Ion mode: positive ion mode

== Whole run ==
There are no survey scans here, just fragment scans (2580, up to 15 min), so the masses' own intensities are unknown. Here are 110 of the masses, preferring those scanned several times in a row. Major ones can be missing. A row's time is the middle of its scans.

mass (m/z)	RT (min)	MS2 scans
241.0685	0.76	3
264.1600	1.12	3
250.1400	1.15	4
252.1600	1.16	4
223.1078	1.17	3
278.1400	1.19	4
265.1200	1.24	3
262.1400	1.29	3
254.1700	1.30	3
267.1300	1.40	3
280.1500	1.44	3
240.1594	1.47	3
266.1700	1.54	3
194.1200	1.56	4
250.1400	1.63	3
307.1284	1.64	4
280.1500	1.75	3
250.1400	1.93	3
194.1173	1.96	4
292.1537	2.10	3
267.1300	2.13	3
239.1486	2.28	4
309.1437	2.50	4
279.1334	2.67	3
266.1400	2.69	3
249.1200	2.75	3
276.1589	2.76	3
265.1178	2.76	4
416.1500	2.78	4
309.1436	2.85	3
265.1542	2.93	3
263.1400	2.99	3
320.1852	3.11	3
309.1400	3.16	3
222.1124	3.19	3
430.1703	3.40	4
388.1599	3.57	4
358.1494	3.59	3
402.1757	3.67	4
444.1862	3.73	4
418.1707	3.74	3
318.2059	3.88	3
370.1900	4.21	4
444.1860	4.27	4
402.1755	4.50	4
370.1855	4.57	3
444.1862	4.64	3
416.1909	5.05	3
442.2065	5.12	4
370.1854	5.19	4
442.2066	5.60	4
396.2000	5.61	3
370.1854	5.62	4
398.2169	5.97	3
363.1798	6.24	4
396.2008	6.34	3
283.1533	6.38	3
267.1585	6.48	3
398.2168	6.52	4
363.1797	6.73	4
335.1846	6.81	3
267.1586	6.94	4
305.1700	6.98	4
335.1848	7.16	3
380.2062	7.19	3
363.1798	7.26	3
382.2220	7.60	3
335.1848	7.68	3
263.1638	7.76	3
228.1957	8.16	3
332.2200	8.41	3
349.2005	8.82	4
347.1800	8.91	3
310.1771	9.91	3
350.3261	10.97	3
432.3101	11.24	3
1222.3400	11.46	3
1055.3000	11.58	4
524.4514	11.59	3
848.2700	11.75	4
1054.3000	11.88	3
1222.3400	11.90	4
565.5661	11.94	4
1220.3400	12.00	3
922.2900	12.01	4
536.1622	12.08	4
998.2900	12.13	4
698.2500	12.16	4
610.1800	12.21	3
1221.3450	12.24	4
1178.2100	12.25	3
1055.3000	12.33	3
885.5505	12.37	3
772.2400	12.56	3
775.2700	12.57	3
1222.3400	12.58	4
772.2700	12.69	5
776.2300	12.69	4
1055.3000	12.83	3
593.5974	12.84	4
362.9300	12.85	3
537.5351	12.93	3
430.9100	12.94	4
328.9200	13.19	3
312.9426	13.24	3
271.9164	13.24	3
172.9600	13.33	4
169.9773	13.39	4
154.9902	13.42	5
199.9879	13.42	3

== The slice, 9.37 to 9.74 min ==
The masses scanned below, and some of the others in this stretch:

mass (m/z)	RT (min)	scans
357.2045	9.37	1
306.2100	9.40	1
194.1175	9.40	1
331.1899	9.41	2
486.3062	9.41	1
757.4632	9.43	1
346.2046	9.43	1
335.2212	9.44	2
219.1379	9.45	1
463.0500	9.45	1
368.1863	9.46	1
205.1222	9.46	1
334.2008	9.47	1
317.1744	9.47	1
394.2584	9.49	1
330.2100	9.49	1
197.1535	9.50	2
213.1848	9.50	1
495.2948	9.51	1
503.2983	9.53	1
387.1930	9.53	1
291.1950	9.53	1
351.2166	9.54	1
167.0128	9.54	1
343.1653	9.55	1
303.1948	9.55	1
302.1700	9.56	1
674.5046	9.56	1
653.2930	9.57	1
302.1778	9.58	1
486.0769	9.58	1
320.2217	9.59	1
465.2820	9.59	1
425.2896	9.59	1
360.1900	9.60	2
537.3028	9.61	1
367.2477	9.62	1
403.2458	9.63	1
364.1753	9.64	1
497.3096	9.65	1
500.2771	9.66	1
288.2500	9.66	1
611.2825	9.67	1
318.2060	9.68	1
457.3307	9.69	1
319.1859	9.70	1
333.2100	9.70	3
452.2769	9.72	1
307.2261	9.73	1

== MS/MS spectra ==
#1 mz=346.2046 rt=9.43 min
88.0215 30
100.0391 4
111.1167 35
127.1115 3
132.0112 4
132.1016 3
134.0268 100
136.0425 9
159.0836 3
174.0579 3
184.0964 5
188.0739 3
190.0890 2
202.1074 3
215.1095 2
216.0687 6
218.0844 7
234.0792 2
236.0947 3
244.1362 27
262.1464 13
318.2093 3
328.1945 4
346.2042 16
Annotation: C17H32NO4S+; most likely C17H31NO4S as [M+H]+. No structure assigned. Confidence 0.77. Likely class: Carboxylic acids and derivatives.
Peak formulas, by exact mass: 346.2042 C17H32NO4S+ precursor | 262.1464 C12H24NO3S+ | 244.1362 C12H22NO2S+ | 218.0844 C9H16NO3S+ | 216.0687 C9H14NO3S+ | 184.0964 C9H14NO3+ | 136.0425 C4H10NO2S+ | 134.0268 C4H8NO2S+ | 132.0112 C4H6NO2S+ | 111.1167 C8H15+ | 100.0391 C4H6NO2+ | 88.0215 C3H6NS+

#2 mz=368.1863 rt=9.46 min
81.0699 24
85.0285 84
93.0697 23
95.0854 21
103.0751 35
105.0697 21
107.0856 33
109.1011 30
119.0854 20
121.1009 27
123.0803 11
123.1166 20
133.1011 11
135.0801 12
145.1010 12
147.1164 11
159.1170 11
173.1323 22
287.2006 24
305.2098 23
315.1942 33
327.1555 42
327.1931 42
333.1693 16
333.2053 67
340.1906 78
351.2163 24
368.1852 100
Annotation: Elutes with scan 1, and the two masses fit one molecule, C17H31NO4S, as [M+H]+ there and [M+Na]+ here. So this ion is probably C17H31NNaO4S+.
Peak formulas, by exact mass: 368.1852 C17H31NNaO4S+ precursor | 340.1906 C16H31NNaO3S+ | 173.1323 C13H17+ | 159.1170 C12H15+ | 147.1164 C11H15+ | 145.1010 C11H13+ | 135.0801 C9H11O+ | 133.1011 C10H13+ | 123.1166 C9H15+ | 123.0803 C8H11O+ | 121.1009 C9H13+ | 119.0854 C9H11+ | 109.1011 C8H13+ | 107.0856 C8H11+ | 105.0697 C8H9+ | 103.0751 C5H11O2+ | 95.0854 C7H11+ | 93.0697 C7H9+ | 85.0285 C4H5O2+ | 81.0699 C6H9+

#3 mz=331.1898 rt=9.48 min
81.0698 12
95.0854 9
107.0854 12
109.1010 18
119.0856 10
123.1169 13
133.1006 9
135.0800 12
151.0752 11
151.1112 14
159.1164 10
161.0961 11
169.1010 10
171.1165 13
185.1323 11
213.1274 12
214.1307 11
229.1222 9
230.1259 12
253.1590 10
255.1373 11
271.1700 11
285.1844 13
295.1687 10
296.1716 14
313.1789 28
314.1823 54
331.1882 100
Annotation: The ion is C20H27O4+. Confidence 0.99.
Peak formulas, by exact mass: 331.1882 C20H27O4+ precursor | 313.1789 C20H25O3+ | 295.1687 C20H23O2+ | 285.1844 C19H25O2+ | 271.1700 C18H23O2+ | 255.1373 C17H19O2+ | 253.1590 C18H21O+ | 229.1222 C15H17O2+ | 213.1274 C15H17O+ | 185.1323 C14H17+ | 171.1165 C13H15+ | 169.1010 C13H13+ | 161.0961 C11H13O+ | 159.1164 C12H15+ | 151.1112 C10H15O+ | 151.0752 C9H11O2+ | 135.0800 C9H11O+ | 133.1006 C10H13+ | 123.1169 C9H15+ | 119.0856 C9H11+ | 109.1010 C8H13+ | 107.0854 C8H11+ | 95.0854 C7H11+ | 81.0698 C6H9+

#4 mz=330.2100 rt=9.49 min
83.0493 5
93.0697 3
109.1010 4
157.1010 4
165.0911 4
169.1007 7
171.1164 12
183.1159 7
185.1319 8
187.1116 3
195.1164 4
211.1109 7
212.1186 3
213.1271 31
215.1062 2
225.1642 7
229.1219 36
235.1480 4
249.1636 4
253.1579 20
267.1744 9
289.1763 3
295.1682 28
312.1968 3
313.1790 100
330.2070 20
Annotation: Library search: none. Formula: undetermined. Low-mass fragments fit 83.0493 C5H7O+.

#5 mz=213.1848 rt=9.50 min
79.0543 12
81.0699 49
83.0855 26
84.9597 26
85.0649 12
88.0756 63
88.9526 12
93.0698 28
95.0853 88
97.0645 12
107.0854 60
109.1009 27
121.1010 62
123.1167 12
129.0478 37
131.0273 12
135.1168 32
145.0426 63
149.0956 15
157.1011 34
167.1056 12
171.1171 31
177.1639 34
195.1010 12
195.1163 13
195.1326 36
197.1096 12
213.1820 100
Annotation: The ion is C13H25O2+. This scan alone may not settle the call.

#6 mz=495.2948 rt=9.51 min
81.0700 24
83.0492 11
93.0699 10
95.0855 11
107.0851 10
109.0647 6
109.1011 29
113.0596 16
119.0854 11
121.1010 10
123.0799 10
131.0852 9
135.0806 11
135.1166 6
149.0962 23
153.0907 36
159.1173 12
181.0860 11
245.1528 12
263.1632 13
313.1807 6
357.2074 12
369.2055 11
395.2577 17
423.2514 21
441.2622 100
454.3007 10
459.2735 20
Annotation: The ion is C27H43O8+. Confidence 0.99.
Peak formulas, by exact mass: 459.2735 C27H39O6+ | 441.2622 C27H37O5+ | 423.2514 C27H35O4+ | 395.2577 C26H35O3+ | 263.1632 C16H23O3+ | 245.1528 C16H21O2+ | 181.0860 C10H13O3+ | 159.1173 C12H15+ | 153.0907 C9H13O2+ | 149.0962 C10H13O+ | 135.1166 C10H15+ | 135.0806 C9H11O+ | 131.0852 C10H11+ | 123.0799 C8H11O+ | 121.1010 C9H13+ | 119.0854 C9H11+ | 113.0596 C6H9O2+ | 109.1011 C8H13+ | 109.0647 C7H9O+ | 107.0851 C8H11+ | 95.0855 C7H11+ | 93.0699 C7H9+ | 83.0492 C5H7O+ | 81.0700 C6H9+

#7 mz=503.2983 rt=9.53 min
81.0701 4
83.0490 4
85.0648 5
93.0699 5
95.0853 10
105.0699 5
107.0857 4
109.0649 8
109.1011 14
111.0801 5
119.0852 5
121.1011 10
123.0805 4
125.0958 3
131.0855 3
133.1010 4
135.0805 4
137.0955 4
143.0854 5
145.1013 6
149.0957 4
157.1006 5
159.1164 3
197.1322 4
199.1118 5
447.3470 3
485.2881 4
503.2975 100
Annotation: Tentative composition C27H44NaO7+. Confidence 0.78.
Peak formulas, by exact mass: 503.2975 C27H44NaO7+ precursor | 485.2881 C27H42NaO6+ | 199.1118 C14H15O+ | 197.1322 C15H17+ | 159.1164 C12H15+ | 157.1006 C12H13+ | 149.0957 C10H13O+ | 145.1013 C11H13+ | 143.0854 C11H11+ | 137.0955 C9H13O+ | 135.0805 C9H11O+ | 133.1010 C10H13+ | 131.0855 C10H11+ | 125.0958 C8H13O+ | 123.0805 C8H11O+ | 121.1011 C9H13+ | 119.0852 C9H11+ | 111.0801 C7H11O+ | 109.1011 C8H13+ | 109.0649 C7H9O+ | 107.0857 C8H11+ | 105.0699 C8H9+ | 95.0853 C7H11+ | 93.0699 C7H9+ | 85.0648 C5H9O+ | 83.0490 C5H7O+ | 81.0701 C6H9+

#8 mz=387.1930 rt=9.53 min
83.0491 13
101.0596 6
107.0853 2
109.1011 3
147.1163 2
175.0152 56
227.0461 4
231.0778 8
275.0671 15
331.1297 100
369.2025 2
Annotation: Tentative composition C21H27N2O5+. Confidence 0.75.
Peak formulas, by exact mass: 331.1297 C17H19N2O5+ | 101.0596 C5H9O2+ | 83.0491 C5H7O+

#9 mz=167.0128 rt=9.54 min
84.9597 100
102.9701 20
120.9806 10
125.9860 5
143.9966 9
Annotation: Reads as inorganic or metal-containing ion. Confidence 0.80.

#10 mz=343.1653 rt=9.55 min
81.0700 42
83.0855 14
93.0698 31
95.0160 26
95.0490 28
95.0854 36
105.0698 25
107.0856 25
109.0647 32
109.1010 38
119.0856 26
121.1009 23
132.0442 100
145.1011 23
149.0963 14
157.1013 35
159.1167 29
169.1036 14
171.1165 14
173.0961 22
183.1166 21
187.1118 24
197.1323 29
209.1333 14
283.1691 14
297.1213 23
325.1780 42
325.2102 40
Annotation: C19H23N2O4+; most likely C19H22N2O4 as [M+H]+. No structure assigned. Confidence 0.91. Likely class: Benzene and substituted derivatives. This scan alone may not settle the call.
Chance of each structure for C19H22N2O4 [M+H]+: CCOC(=O)Nc1ccccc1Cc1ccccc1NC(=O)OCC, p=0.16 | CCOC(=O)Nc1ccc(Cc2ccc(NC(=O)OCC)cc2)cc1, p=0.08 | something else, p=0.76
Peak formulas, by exact mass: 197.1323 C15H17+ | 187.1118 C13H15O+ | 183.1166 C14H15+ | 173.0961 C12H13O+ | 171.1165 C13H15+ | 159.1167 C12H15+ | 157.1013 C12H13+ | 149.0963 C10H13O+ | 145.1011 C11H13+ | 132.0442 C8H6NO+ | 121.1009 C9H13+ | 119.0856 C9H11+ | 109.1010 C8H13+ | 109.0647 C7H9O+ | 107.0856 C8H11+ | 105.0698 C8H9+ | 95.0854 C7H11+ | 95.0490 C6H7O+ | 93.0698 C7H9+ | 83.0855 C6H11+ | 81.0700 C6H9+

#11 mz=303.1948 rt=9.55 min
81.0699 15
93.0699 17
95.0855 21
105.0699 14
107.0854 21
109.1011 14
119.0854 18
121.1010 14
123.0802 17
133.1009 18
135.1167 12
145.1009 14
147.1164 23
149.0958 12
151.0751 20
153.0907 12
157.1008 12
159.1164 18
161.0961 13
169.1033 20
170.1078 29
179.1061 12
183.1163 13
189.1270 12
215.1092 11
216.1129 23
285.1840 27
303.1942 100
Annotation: The ion is C19H27O3+. Confidence 0.99.
Peak formulas, by exact mass: 303.1942 C19H27O3+ precursor | 285.1840 C19H25O2+ | 189.1270 C13H17O+ | 183.1163 C14H15+ | 179.1061 C11H15O2+ | 170.1078 C13H14+• | 161.0961 C11H13O+ | 159.1164 C12H15+ | 157.1008 C12H13+ | 153.0907 C9H13O2+ | 151.0751 C9H11O2+ | 149.0958 C10H13O+ | 147.1164 C11H15+ | 145.1009 C11H13+ | 135.1167 C10H15+ | 133.1009 C10H13+ | 123.0802 C8H11O+ | 121.1010 C9H13+ | 119.0854 C9H11+ | 109.1011 C8H13+ | 107.0854 C8H11+ | 105.0699 C8H9+ | 95.0855 C7H11+ | 93.0699 C7H9+ | 81.0699 C6H9+

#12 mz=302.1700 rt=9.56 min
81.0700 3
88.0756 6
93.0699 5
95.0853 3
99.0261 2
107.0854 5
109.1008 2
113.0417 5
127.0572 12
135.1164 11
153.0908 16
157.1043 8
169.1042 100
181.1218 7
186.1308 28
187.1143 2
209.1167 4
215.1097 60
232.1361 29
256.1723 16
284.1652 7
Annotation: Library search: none. Formula: undetermined. Low-mass fragments fit 135.1164 C10H15+, 107.0854 C8H11+, 88.0756 C4H10NO+.

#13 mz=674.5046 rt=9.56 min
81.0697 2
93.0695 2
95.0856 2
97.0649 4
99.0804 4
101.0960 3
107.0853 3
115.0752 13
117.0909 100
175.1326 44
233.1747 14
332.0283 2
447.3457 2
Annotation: Likely PPG (11), CC(O)COC(C)COC(C)COC(C)COC(C)COC(C)COC(C)COC(C)COC(C)COC(C)COC(C)CO (C33H68O12, [M+NH4]+). Confidence 0.71. Likely class: Organooxygen compounds.
Chance of each structure for C33H68O12 [M+NH4]+: PPG (11), CC(O)COC(C)COC(C)COC(C)COC(C)COC(C)COC(C)COC(C)COC(C)COC(C)COC(C)CO, p=0.71 | something else, p=0.29
Peak formulas, by exact mass: 233.1747 C12H25O4+ | 175.1326 C9H19O3+ | 117.0909 C6H13O2+ | 115.0752 C6H11O2+ | 99.0804 C6H11O+

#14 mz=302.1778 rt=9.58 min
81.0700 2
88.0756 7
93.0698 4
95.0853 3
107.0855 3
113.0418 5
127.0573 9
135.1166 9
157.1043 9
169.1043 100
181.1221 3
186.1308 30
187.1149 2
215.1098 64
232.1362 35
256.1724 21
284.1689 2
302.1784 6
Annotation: The ion is C15H28NO3S+. Confidence 0.99. Likely class: Carboxylic acids and derivatives.
Peak formulas, by exact mass: 302.1784 C15H28NO3S+ precursor | 256.1724 C14H26NOS+ | 232.1362 C11H22NO2S+ | 215.1098 C11H19O2S+ | 186.1308 C10H20NS+ | 169.1043 C10H17S+ | 157.1043 C9H17S+ | 135.1166 C10H15+ | 127.0573 C7H11S+ | 113.0418 C6H9S+ | 88.0756 C4H10NO+

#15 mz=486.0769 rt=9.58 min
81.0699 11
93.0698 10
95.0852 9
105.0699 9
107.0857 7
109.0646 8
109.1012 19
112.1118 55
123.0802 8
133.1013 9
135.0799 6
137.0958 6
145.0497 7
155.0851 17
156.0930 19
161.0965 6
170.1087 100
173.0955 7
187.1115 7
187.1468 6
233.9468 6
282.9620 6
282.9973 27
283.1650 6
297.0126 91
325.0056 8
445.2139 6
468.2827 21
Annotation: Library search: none. Formula: undetermined. Mass differences fit C8H13NO5 to 282.9973. Low-mass fragments fit 155.0851 C12H11+, 137.0958 C9H13O+, 133.1013 C10H13+, 123.0802 C8H11O+, 112.1118 C7H14N+, 109.1012 C8H13+, 109.0646 C7H9O+, 107.0857 C8H11+, 105.0699 C8H9+, 95.0852 C7H11+, 93.0698 C7H9+, 81.0699 C6H9+.

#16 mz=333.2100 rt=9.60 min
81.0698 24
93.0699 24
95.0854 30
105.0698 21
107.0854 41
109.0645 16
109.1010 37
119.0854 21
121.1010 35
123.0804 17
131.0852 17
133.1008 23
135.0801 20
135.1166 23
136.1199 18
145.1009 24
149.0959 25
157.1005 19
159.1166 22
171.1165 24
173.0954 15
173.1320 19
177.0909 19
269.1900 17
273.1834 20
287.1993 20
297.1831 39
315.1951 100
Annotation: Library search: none. Formula: undetermined. Low-mass fragments fit 173.1320 C13H17+, 171.1165 C13H15+, 159.1166 C12H15+, 157.1005 C12H13+, 145.1009 C11H13+, 135.1166 C10H15+, 133.1008 C10H13+, 131.0852 C10H11+, 123.0804 C8H11O+, 121.1010 C9H13+, 119.0854 C9H11+, 109.1010 C8H13+, 109.0645 C7H9O+, 107.0854 C8H11+, 105.0698 C8H9+, 95.0854 C7H11+, 93.0699 C7H9+, 81.0698 C6H9+.

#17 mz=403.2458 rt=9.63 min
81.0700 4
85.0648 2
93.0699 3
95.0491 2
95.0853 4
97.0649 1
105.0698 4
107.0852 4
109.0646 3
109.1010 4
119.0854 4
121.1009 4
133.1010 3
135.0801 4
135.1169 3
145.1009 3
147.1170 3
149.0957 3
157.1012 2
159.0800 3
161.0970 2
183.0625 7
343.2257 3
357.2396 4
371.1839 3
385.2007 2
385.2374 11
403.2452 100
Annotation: C24H35O5+; most likely C24H34O5 as [M+H]+. No structure assigned. This scan alone may not settle the call. Confidence 0.72.
Peak formulas, by exact mass: 403.2452 C24H35O5+ precursor | 385.2374 C24H33O4+ | 343.2257 C22H31O3+ | 159.0800 C11H11O+ | 157.1012 C12H13+ | 149.0957 C10H13O+ | 147.1170 C11H15+ | 145.1009 C11H13+ | 135.1169 C10H15+ | 135.0801 C9H11O+ | 133.1010 C10H13+ | 121.1009 C9H13+ | 119.0854 C9H11+ | 109.1010 C8H13+ | 109.0646 C7H9O+ | 107.0852 C8H11+ | 105.0698 C8H9+ | 97.0649 C6H9O+ | 95.0853 C7H11+ | 95.0491 C6H7O+ | 93.0699 C7H9+ | 85.0648 C5H9O+ | 81.0700 C6H9+

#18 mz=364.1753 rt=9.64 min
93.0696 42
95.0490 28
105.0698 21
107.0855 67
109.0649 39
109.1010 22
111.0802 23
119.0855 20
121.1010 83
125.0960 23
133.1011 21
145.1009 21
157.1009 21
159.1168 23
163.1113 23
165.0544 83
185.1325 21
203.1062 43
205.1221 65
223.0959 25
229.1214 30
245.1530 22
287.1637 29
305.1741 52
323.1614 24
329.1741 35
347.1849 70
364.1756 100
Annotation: Tentative composition C19H26NO6+. Confidence 0.84.
Peak formulas, by exact mass: 364.1756 C19H26NO6+ precursor | 305.1741 C18H25O4+ | 287.1637 C18H23O3+ | 245.1530 C16H21O2+ | 229.1214 C15H17O2+ | 223.0959 C12H15O4+ | 205.1221 C13H17O2+ | 203.1062 C13H15O2+ | 185.1325 C14H17+ | 165.0544 C9H9O3+ | 163.1113 C11H15O+ | 159.1168 C12H15+ | 157.1009 C12H13+ | 145.1009 C11H13+ | 133.1011 C10H13+ | 125.0960 C8H13O+ | 121.1010 C9H13+ | 119.0855 C9H11+ | 111.0802 C7H11O+ | 109.1010 C8H13+ | 109.0649 C7H9O+ | 107.0855 C8H11+ | 105.0698 C8H9+ | 95.0490 C6H7O+ | 93.0696 C7H9+

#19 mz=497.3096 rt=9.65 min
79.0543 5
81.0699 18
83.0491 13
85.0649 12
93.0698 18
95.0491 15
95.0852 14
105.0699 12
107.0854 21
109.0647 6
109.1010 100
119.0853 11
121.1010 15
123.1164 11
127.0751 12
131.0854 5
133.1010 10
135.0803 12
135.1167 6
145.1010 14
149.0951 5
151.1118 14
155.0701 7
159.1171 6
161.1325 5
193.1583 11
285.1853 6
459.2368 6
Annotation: C27H45O8+; most likely C27H44O8 as [M+H]+. No structure assigned. Confidence 0.83.
Peak formulas, by exact mass: 193.1583 C13H21O+ | 161.1325 C12H17+ | 159.1171 C12H15+ | 155.0701 C8H11O3+ | 151.1118 C10H15O+ | 149.0951 C10H13O+ | 145.1010 C11H13+ | 135.1167 C10H15+ | 135.0803 C9H11O+ | 133.1010 C10H13+ | 131.0854 C10H11+ | 127.0751 C7H11O2+ | 123.1164 C9H15+ | 121.1010 C9H13+ | 119.0853 C9H11+ | 109.1010 C8H13+ | 109.0647 C7H9O+ | 107.0854 C8H11+ | 105.0699 C8H9+ | 95.0852 C7H11+ | 95.0491 C6H7O+ | 93.0698 C7H9+ | 85.0649 C5H9O+ | 83.0491 C5H7O+ | 81.0699 C6H9+ | 79.0543 C6H7+

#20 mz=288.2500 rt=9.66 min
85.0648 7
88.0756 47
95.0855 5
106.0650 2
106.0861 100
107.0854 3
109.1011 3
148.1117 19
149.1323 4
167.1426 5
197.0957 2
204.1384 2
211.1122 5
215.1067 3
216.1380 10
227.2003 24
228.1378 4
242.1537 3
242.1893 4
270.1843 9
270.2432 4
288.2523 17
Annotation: C16H34NO3+; most likely C16H33NO3 as [M+H]+. No structure assigned. Confidence 0.79.
Peak formulas, by exact mass: 288.2523 C16H34NO3+ precursor | 227.2003 C14H27O2+ | 148.1117 C10H14N+ | 106.0861 C4H12NO2+ | 95.0855 C7H11+ | 88.0756 C4H10NO+ | 85.0648 C5H9O+

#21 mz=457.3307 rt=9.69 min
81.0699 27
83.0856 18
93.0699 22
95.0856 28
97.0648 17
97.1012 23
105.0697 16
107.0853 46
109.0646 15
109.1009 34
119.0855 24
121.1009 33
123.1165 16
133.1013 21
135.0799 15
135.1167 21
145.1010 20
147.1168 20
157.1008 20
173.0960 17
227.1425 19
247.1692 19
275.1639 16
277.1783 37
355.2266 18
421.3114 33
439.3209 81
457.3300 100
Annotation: The ion is C29H45O4+. Confidence 0.96.
Peak formulas, by exact mass: 457.3300 C29H45O4+ precursor | 439.3209 C29H43O3+ | 421.3114 C29H41O2+ | 355.2266 C23H31O3+ | 277.1783 C17H25O3+ | 275.1639 C17H23O3+ | 247.1692 C16H23O2+ | 227.1425 C16H19O+ | 173.0960 C12H13O+ | 157.1008 C12H13+ | 147.1168 C11H15+ | 145.1010 C11H13+ | 135.1167 C10H15+ | 135.0799 C9H11O+ | 133.1013 C10H13+ | 123.1165 C9H15+ | 121.1009 C9H13+ | 119.0855 C9H11+ | 109.1009 C8H13+ | 109.0646 C7H9O+ | 107.0853 C8H11+ | 105.0697 C8H9+ | 97.1012 C7H13+ | 97.0648 C6H9O+ | 95.0856 C7H11+ | 93.0699 C7H9+ | 83.0856 C6H11+ | 81.0699 C6H9+

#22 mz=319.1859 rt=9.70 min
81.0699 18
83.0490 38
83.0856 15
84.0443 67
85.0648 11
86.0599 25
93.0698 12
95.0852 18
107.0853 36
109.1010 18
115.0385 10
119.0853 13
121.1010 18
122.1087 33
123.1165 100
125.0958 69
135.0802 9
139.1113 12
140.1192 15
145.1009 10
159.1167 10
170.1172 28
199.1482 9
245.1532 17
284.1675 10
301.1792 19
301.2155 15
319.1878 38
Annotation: C14H27N2O6+; most likely C14H23NO6 as [M+NH4]+. No structure assigned. This ion alone may not settle the call. Confidence 0.82.
Peak formulas, by exact mass: 319.1878 C14H27N2O6+ precursor | 170.1172 C9H16NO2+ | 159.1167 C12H15+ | 145.1009 C11H13+ | 139.1113 C9H15O+ | 135.0802 C9H11O+ | 125.0958 C8H13O+ | 123.1165 C9H15+ | 121.1010 C9H13+ | 119.0853 C9H11+ | 115.0385 C5H7O3+ | 109.1010 C8H13+ | 107.0853 C8H11+ | 95.0852 C7H11+ | 93.0698 C7H9+ | 86.0599 C4H8NO+ | 85.0648 C5H9O+ | 84.0443 C4H6NO+ | 83.0856 C6H11+ | 83.0490 C5H7O+ | 81.0699 C6H9+

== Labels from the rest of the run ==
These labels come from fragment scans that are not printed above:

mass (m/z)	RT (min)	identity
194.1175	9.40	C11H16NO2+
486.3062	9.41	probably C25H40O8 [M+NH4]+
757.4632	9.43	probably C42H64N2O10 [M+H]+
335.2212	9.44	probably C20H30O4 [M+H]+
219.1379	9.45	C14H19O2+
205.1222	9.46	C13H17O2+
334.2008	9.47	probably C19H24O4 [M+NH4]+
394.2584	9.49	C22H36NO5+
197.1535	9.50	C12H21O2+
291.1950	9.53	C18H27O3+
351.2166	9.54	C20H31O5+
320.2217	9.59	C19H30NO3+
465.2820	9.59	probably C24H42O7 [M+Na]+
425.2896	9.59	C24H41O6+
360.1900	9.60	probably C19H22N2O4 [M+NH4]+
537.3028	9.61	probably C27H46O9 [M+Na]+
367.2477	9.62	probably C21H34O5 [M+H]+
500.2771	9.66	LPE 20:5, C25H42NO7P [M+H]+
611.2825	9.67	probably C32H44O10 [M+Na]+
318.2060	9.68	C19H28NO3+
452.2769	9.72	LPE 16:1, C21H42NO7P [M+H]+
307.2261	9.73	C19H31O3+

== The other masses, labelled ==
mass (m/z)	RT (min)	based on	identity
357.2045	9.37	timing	probably [M+Na]+ of the molecule that gives 335.2212 (C20H30O4)
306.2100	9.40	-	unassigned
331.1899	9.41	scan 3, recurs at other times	C20H27O4+ (perhaps background, or a peak's tail)
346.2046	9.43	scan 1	probably C17H31NO4S [M+H]+
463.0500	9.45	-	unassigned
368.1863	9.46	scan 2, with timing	probably [M+Na]+ of the molecule that gives 346.2046 (C17H31NO4S)
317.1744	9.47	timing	probably [M+H]+ of the molecule that gives 334.2008 (C19H24O4)
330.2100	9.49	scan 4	unassigned
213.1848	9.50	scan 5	probably C13H25O2+
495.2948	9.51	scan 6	C27H43O8+
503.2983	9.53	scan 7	tentatively C27H44NaO7+
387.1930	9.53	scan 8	tentatively C21H27N2O5+
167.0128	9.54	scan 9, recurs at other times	probably an inorganic or metal-containing ion (perhaps background, or a peak's tail)
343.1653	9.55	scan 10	probably C19H22N2O4 [M+H]+
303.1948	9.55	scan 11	C19H27O3+
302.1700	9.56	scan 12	unassigned
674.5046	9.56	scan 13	likely PPG (11), C33H68O12 [M+NH4]+, usually a lab contaminant
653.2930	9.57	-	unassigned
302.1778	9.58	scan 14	C15H28NO3S+
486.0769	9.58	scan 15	unassigned
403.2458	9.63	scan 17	probably C24H34O5 [M+H]+
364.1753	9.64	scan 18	tentatively C19H26NO6+
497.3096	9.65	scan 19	probably C27H44O8 [M+H]+
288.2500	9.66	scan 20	probably C16H33NO3 [M+H]+
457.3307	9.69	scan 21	C29H45O4+
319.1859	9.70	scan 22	probably C14H23NO6 [M+NH4]+
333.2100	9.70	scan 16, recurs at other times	unassigned (perhaps background, or a peak's tail)

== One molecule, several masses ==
- At 9.43 min, 2 masses probably come from one molecule, C17H31NO4S: 346.2046 [M+H]+ and 368.1863 [M+Na]+.
- At 9.44 min, 2 masses probably come from one molecule, C20H30O4: 335.2212 [M+H]+ and 357.2045 [M+Na]+.
- At 9.47 min, 2 masses probably come from one molecule, C19H24O4: 334.2008 [M+NH4]+ and 317.1744 [M+H]+.